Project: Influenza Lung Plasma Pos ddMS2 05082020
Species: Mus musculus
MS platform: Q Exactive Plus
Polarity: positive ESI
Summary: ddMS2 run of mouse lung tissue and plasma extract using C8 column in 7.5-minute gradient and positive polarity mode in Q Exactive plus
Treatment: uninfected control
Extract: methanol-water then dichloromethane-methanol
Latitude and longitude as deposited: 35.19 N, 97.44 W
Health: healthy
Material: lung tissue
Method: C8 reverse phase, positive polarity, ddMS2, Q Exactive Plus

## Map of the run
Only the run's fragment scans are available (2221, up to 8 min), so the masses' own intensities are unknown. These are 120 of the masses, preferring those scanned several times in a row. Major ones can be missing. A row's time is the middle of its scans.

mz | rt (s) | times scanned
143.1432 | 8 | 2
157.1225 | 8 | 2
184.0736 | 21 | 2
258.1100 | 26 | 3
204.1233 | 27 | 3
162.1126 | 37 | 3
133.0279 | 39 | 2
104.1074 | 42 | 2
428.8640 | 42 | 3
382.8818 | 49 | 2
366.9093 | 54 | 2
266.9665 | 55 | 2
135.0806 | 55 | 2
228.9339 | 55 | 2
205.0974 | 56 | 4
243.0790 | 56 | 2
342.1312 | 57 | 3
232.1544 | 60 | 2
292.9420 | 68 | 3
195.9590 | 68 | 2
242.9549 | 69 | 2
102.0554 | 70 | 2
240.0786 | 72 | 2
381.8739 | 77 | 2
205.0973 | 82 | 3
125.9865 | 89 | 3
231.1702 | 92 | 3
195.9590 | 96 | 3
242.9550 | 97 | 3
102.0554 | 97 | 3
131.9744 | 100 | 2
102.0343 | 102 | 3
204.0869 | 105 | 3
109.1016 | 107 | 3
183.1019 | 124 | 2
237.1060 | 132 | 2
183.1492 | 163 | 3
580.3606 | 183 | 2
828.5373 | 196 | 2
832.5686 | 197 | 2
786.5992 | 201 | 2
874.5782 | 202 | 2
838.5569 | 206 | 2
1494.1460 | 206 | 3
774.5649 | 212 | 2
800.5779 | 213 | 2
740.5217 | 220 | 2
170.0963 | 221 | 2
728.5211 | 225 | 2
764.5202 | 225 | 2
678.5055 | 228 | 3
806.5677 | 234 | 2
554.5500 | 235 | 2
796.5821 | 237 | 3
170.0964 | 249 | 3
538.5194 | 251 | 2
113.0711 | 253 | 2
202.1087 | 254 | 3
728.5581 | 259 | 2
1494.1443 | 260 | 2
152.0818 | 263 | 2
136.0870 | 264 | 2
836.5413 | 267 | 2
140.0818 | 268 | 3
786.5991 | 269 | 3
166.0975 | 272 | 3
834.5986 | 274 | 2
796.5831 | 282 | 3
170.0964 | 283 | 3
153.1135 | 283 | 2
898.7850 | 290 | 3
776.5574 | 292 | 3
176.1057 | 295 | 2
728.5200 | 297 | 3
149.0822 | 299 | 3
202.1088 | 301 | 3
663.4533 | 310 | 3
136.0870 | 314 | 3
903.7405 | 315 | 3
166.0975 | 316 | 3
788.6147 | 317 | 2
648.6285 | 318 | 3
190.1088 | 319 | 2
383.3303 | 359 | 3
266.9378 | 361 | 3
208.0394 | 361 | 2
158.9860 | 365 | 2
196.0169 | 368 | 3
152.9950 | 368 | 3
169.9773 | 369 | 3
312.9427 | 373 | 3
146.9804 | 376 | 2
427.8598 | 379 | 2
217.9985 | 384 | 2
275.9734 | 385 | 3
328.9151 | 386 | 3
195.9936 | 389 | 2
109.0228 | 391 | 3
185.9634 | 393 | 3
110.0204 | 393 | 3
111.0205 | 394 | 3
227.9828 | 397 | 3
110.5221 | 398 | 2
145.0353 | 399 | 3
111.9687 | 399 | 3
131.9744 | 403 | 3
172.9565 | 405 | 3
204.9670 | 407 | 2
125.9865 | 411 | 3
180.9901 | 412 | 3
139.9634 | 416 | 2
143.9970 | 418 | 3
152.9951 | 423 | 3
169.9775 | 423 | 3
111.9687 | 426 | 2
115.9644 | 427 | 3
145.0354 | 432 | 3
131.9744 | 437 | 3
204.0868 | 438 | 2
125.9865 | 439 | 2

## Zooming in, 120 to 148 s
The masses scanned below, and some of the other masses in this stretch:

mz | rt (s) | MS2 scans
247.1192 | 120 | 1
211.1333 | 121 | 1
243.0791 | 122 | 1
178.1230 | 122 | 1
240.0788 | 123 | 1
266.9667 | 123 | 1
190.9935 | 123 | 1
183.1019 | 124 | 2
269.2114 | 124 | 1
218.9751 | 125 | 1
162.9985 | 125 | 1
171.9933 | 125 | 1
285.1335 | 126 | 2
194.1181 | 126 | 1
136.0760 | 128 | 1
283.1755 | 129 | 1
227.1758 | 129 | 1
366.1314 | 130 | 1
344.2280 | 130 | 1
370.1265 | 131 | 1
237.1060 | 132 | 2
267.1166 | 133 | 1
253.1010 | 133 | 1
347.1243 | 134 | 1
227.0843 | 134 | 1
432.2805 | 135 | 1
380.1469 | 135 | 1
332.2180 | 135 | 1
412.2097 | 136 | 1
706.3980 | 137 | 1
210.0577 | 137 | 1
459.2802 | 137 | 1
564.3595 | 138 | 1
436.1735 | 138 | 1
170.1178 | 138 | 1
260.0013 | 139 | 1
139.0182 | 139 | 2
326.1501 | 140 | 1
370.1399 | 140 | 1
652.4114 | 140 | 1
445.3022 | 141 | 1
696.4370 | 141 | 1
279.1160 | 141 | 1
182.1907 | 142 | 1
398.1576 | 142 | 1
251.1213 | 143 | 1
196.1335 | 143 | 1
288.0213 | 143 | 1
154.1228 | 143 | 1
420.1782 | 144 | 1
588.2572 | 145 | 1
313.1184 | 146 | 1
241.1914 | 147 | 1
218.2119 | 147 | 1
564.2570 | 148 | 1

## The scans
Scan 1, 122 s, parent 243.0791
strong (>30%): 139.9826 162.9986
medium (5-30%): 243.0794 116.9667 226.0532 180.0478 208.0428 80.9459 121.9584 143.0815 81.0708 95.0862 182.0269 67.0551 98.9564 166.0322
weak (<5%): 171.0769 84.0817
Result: Reads as iron adduct ion (FeC9H19N2O2+). This scan alone may not settle the call. (p = 0.87)

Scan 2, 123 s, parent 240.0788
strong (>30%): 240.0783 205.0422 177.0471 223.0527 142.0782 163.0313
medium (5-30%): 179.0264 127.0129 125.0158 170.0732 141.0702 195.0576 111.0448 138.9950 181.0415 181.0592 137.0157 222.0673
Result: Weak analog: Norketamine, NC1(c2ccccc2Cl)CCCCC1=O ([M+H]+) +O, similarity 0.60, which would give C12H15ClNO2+. Candidate ion formulas, none certain: C12H15ClNO2+, score 0.80. The first would be C12H14ClNO2 as [M+H]+. Under C12H15ClNO2+: assigned ions: 223.0527 C12H12ClO2+, 205.0422 C12H10ClO+, 195.0576 C11H12ClO+, 179.0264 C10H8ClO+, 177.0471 C11H10Cl+, 170.0732 C9H13ClN+, 163.0313 C10H8Cl+, 141.0702 C11H9+, 138.9950 C7H4ClO+, 137.0157 C8H6Cl+, 125.0158 C7H6Cl+, 111.0448 C6H7O2+. Precursor loses NH3 to 223.0527, H2O + NH3 to 205.0422, CH3NO to 195.0576.

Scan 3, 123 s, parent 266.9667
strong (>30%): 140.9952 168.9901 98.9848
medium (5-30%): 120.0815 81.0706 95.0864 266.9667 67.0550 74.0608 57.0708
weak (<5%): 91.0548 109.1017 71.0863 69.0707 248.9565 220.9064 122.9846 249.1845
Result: Candidate ion formulas, none certain: C3H9O10P2+, score 0.80; C5H9KO8P+, score 0.11. The first would be C3H8O10P2 as [M+H]+. Under C3H9O10P2+: fragments: 168.9901 C3H6O6P+, 140.9952 C2H6O5P+, 98.9848 H4O4P+. Precursor loses H3PO4 to 168.9901.

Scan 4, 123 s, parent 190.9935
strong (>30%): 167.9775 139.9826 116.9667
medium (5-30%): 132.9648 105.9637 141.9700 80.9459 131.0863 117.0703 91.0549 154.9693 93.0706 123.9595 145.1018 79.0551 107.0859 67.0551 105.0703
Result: Likely inorganic or metal-containing ion. (p = 0.80)

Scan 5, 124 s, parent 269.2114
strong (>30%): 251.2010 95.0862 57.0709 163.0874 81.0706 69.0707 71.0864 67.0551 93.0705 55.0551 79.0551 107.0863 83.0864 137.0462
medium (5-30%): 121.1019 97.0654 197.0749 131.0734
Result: Fragments with one fitting formula: 121.1019 C9H13+, 107.0863 C8H11+, 97.0654 C6H9O+, 95.0862 C7H11+, 93.0705 C7H9+, 83.0864 C6H11+, 81.0706 C6H9+, 79.0551 C6H7+, 71.0864 C5H11+, 69.0707 C5H9+, 67.0551 C5H7+, 57.0709 C4H9+, 55.0551 C4H7+.

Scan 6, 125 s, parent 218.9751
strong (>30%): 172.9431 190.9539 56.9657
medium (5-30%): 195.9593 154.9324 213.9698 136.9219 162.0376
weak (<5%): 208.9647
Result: Likely inorganic or metal-containing ion. (p = 0.80)

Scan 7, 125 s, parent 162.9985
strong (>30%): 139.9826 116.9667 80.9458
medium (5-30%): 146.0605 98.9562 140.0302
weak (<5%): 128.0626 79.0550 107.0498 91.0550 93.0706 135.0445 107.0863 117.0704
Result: Likely inorganic or metal-containing ion. This scan alone may not settle the call. (p = 0.77)

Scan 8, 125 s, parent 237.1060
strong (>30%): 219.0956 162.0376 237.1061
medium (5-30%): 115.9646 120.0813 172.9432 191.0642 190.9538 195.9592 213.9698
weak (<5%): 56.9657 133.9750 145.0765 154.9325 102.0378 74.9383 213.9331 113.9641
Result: C12H17N2OS+; most likely C12H16N2OS as [M+H]+. No structure assigned. This scan alone may not settle the call. (p = 0.76).
Peaks:
  120.0813 C8H10N+
  162.0376 C9H8NS+
  191.0642 C10H11N2S+
  219.0956 C12H15N2S+
  237.1061 precursor

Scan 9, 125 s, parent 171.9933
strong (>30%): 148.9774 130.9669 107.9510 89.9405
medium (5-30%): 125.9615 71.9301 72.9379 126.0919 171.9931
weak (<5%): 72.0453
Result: Likely inorganic or metal-containing ion. (p = 0.80)

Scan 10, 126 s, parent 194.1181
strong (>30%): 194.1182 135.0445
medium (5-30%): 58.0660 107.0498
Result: C11H16NO2+; most likely C11H16NO2 as [M]+. No structure assigned. (p = 0.88).
Candidates for C11H16NO2 [M]+, with the chance of each:
  (4-carboxyphenyl)methyl-trimethylazanium, C[N+](C)(C)Cc1ccc(C(=O)O)cc1 0.57
  (3-carboxyphenyl)methyl-trimethylazanium, C[N+](C)(C)Cc1cccc(C(=O)O)c1 0.06
  other 0.37
Peaks:
  58.0660 C3H8N+
  107.0498 C7H7O+
  135.0445 C8H7O2+
  194.1182 precursor

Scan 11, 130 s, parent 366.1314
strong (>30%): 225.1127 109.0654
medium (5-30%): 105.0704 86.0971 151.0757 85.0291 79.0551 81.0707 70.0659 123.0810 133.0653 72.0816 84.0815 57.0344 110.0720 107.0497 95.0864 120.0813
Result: Candidate ion formulas, none certain: C19H21NNaO5+, score 0.31. Precursor loses C2H8NO4P to 225.1127. Fragments with one fitting formula: 123.0810 C8H11O+, 120.0813 C8H10N+, 110.0720 C5H8N3+, 109.0654 C7H9O+, 107.0497 C7H7O+, 105.0704 C8H9+, 95.0864 C7H11+, 86.0971 C5H12N+, 85.0291 C4H5O2+, 84.0815 C5H10N+, 81.0707 C6H9+, 79.0551 C6H7+, 72.0816 C4H10N+, 70.0659 C4H8N+, 57.0344 C3H5O+.

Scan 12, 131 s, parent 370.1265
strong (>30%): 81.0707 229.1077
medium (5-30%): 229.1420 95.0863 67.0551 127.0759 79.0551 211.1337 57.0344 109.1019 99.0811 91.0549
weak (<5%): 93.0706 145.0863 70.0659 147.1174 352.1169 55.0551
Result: Candidate ion formulas, none certain: C13H25NO9P+, score 0.38; C18H21NNaO6+, score 0.31. Fragments with one fitting formula: 127.0759 C7H11O2+, 109.1019 C8H13+, 99.0811 C6H11O+, 95.0863 C7H11+, 91.0549 C7H7+, 81.0707 C6H9+, 79.0551 C6H7+, 67.0551 C5H7+, 57.0344 C3H5O+.

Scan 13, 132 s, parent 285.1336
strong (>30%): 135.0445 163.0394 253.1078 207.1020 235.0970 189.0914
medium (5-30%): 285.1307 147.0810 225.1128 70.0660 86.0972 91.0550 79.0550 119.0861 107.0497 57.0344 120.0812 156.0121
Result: Precursor loses C2H4O2 to 225.1128. Fragments with one fitting formula: 120.0812 C8H10N+, 119.0861 C9H11+, 107.0497 C7H7O+, 91.0550 C7H7+, 86.0972 C5H12N+, 79.0550 C6H7+, 70.0660 C4H8N+, 57.0344 C3H5O+. Possible markers: 91.0550 (benzyl or tropylium), 86.0972 (leucine or isoleucine immonium), 70.0660 (proline immonium).

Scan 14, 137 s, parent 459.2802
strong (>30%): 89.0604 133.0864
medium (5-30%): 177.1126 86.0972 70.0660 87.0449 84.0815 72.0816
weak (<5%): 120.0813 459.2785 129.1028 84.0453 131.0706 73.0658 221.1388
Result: Fragments with one fitting formula: 89.0604 C4H9O2+, 87.0449 C4H7O2+, 86.0972 C5H12N+, 84.0815 C5H10N+, 72.0816 C4H10N+, 70.0660 C4H8N+. Possible markers: 89.0604 (polyethylene glycol unit).

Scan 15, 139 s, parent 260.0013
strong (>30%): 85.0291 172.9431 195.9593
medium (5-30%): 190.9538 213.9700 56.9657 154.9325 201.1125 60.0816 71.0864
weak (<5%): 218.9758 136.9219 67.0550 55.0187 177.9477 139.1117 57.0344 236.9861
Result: Likely inorganic or metal-containing ion. (p = 0.80)

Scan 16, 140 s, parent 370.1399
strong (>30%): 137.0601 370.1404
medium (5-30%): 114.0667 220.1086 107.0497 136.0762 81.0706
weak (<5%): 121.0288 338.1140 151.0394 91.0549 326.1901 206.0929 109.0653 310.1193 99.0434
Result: Candidate ion formulas, none certain: C19H20N3O5+, score 0.81. The first would be C19H19N3O5 as [M+H]+. Under C19H20N3O5+: fragment formulas: 338.1140 C18H16N3O4+, 220.1086 C11H14N3O2+, 137.0601 C8H9O2+, 136.0762 C8H10NO+, 121.0288 C7H5O2+, 114.0667 C4H8N3O+, 107.0497 C7H7O+, 81.0706 C6H9+.

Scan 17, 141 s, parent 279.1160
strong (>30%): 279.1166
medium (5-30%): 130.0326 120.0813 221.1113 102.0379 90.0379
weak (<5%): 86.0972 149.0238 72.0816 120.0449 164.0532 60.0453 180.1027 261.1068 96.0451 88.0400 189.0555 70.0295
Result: [M+H-H2O]+ of C14H20N2O3S; a weak lead is H-Met-Phe-OH, CSCCC(N)C(=O)NC(Cc1ccccc1)C(=O)O or something close to it. This ion alone may not settle the call. (p = 0.51).
Peaks:
  60.0453 C2H6NO+
  70.0295 C3H4NO+
  72.0816 C4H10N+
  86.0972 C5H12N+
  88.0400 C3H6NO2+
  90.0379 C3H8NS+
  96.0451 C5H6NO+
  102.0379 C4H8NS+
  120.0449 C7H6NO+
  120.0813 C8H10N+
  130.0326 C5H8NOS+
  164.0532 C9H10NS+
  180.1027 C10H14NO2+
  221.1113 C12H17N2S+
  261.1068 C14H17N2OS+
  279.1166 precursor

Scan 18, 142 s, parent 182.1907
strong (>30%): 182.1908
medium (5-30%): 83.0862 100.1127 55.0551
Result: The ion is C12H24N+. (p = 1.00). Likely class: Organonitrogen compounds.
Peaks:
  55.0551 C4H7+
  83.0862 C6H11+
  100.1127 C6H14N+
  182.1908 precursor

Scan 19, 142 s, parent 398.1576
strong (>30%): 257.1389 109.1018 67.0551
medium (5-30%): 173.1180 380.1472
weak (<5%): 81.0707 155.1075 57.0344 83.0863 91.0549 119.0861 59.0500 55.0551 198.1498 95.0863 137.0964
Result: Candidate ion formulas, none certain: C15H29NO9P+, score 0.79. The first would be C15H28NO9P as [M+H]+. Under C15H29NO9P+: peaks explained: 257.1389 C13H21O5+, 173.1180 C9H17O3+, 155.1075 C9H15O2+, 109.1018 C8H13+, 81.0707 C6H9+, 67.0551 C5H7+, 57.0344 C3H5O+.

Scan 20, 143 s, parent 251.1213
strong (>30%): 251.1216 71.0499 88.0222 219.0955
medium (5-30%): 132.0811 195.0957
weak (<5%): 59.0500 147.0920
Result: Formula C13H18N2OS ([M+H]+), rings plus double bonds: 6. No structure assigned.
Peaks:
  59.0500 C3H7O+
  71.0499 C4H7O+
  88.0222 C3H6NS+
  132.0811 C9H10N+
  195.0957 C10H15N2S+
  219.0955 C12H15N2S+
  251.1216 precursor

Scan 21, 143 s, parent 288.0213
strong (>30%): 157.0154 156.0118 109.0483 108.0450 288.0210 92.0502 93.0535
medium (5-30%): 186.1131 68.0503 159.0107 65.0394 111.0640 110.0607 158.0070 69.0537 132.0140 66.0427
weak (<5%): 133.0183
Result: The ion is C10H11ClN3O3S+. (p = 0.92).
Peaks:
  65.0394 C5H5+
  68.0503 C4H6N+
  92.0502 C6H6N+
  108.0450 C6H6NO+
  110.0607 C6H8NO+
  156.0118 C6H6NO2S+
  159.0107 C4H5N3O2S+•
  288.0210 precursor

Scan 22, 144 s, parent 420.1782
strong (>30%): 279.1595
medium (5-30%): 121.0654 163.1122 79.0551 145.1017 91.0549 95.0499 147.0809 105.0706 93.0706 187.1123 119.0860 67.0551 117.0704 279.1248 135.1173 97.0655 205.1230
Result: Candidate ion formulas, none certain: C23H27NNaO5+, score 0.13. Fragments with one fitting formula: 145.1017 C11H13+, 135.1173 C10H15+, 121.0654 C8H9O+, 119.0860 C9H11+, 117.0704 C9H9+, 105.0706 C8H9+, 97.0655 C6H9O+, 95.0499 C6H7O+, 93.0706 C7H9+, 91.0549 C7H7+, 79.0551 C6H7+, 67.0551 C5H7+. Possible markers: 91.0549 (benzyl or tropylium).

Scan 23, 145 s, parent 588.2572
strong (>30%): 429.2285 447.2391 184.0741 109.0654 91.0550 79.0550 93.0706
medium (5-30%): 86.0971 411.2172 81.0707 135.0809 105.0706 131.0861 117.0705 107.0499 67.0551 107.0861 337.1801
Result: Candidate ion formulas, none certain: C27H43NO11P+, score 0.58; C32H39NNaO8+, score 0.22. Under C27H43NO11P+: peaks explained: 337.1801 C15H30O6P+, 184.0741 C5H15NO4P+, 135.0809 C9H11O+, 131.0861 C10H11+, 117.0705 C9H9+, 109.0654 C7H9O+, 107.0861 C8H11+, 107.0499 C7H7O+, 105.0706 C8H9+, 93.0706 C7H9+, 91.0550 C7H7+, 86.0971 C5H12N+, 81.0707 C6H9+, 79.0550 C6H7+, 67.0551 C5H7+.

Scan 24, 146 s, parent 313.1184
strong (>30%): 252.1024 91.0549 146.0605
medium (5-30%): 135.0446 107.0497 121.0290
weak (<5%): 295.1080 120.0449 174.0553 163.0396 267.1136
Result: Best ion formula, uncertain: C17H17N2O4+. (p = 0.54).
Peaks:
  91.0549 C7H7+
  107.0497 C7H7O+
  120.0449 C7H6NO+
  121.0290 C7H5O2+
  135.0446 C8H7O2+
  146.0605 C9H8NO+
  174.0553 C10H8NO2+
  252.1024 C16H14NO2+

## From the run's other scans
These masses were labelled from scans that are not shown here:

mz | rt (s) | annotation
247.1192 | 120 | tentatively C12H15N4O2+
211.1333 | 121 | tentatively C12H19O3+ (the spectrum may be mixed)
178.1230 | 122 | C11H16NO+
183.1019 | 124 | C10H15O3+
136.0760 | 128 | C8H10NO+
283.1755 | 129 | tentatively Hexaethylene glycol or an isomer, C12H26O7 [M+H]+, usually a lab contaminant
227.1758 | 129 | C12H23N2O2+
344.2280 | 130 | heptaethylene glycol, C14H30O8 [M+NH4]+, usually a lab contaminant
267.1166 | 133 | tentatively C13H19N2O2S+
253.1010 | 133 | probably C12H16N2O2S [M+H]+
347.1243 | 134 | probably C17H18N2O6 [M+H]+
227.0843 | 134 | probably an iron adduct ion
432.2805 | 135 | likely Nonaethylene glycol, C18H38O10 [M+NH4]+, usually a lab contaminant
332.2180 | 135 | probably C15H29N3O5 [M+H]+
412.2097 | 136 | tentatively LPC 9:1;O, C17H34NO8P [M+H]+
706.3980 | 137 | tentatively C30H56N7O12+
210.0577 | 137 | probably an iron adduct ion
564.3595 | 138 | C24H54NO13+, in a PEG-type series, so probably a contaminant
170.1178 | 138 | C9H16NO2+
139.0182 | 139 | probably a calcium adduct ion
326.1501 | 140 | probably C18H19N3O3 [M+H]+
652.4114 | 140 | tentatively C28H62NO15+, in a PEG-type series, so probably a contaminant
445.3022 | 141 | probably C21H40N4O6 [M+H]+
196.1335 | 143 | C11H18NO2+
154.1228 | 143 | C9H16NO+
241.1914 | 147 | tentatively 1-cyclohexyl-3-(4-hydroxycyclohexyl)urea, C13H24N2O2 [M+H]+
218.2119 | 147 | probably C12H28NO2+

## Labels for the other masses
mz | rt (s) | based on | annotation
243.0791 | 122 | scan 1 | probably an iron adduct ion
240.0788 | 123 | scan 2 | unlabelled
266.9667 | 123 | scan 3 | unlabelled
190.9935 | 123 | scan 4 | probably an inorganic or metal-containing ion
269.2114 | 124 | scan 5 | unlabelled
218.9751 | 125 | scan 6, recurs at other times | probably an inorganic or metal-containing ion (perhaps background, or a peak's tail)
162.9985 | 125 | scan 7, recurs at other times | probably an inorganic or metal-containing ion (perhaps background, or a peak's tail)
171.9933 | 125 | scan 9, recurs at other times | probably an inorganic or metal-containing ion (perhaps background, or a peak's tail)
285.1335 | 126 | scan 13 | unlabelled
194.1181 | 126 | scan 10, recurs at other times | probably C11H16NO2 [M]+ (perhaps background, or a peak's tail)
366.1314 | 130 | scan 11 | unlabelled
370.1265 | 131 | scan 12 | unlabelled
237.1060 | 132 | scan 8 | probably C12H16N2OS [M+H]+
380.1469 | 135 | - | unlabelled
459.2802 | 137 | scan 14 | unlabelled
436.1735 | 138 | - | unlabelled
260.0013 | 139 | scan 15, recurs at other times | probably an inorganic or metal-containing ion (perhaps background, or a peak's tail)
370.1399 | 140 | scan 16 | unlabelled
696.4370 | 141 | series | probably an ethoxylated polymer, in a series 44.026 Da apart in neutral mass
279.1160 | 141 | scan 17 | tentatively H-Met-Phe-OH or an isomer, C14H20N2O3S [M+H-H2O]+
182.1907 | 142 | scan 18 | C12H24N+
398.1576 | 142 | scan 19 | unlabelled
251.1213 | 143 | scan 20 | probably C13H18N2OS [M+H]+
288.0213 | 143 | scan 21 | C10H11ClN3O3S+
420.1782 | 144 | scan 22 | unlabelled
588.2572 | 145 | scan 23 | unlabelled
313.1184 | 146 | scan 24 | tentatively C17H17N2O4+
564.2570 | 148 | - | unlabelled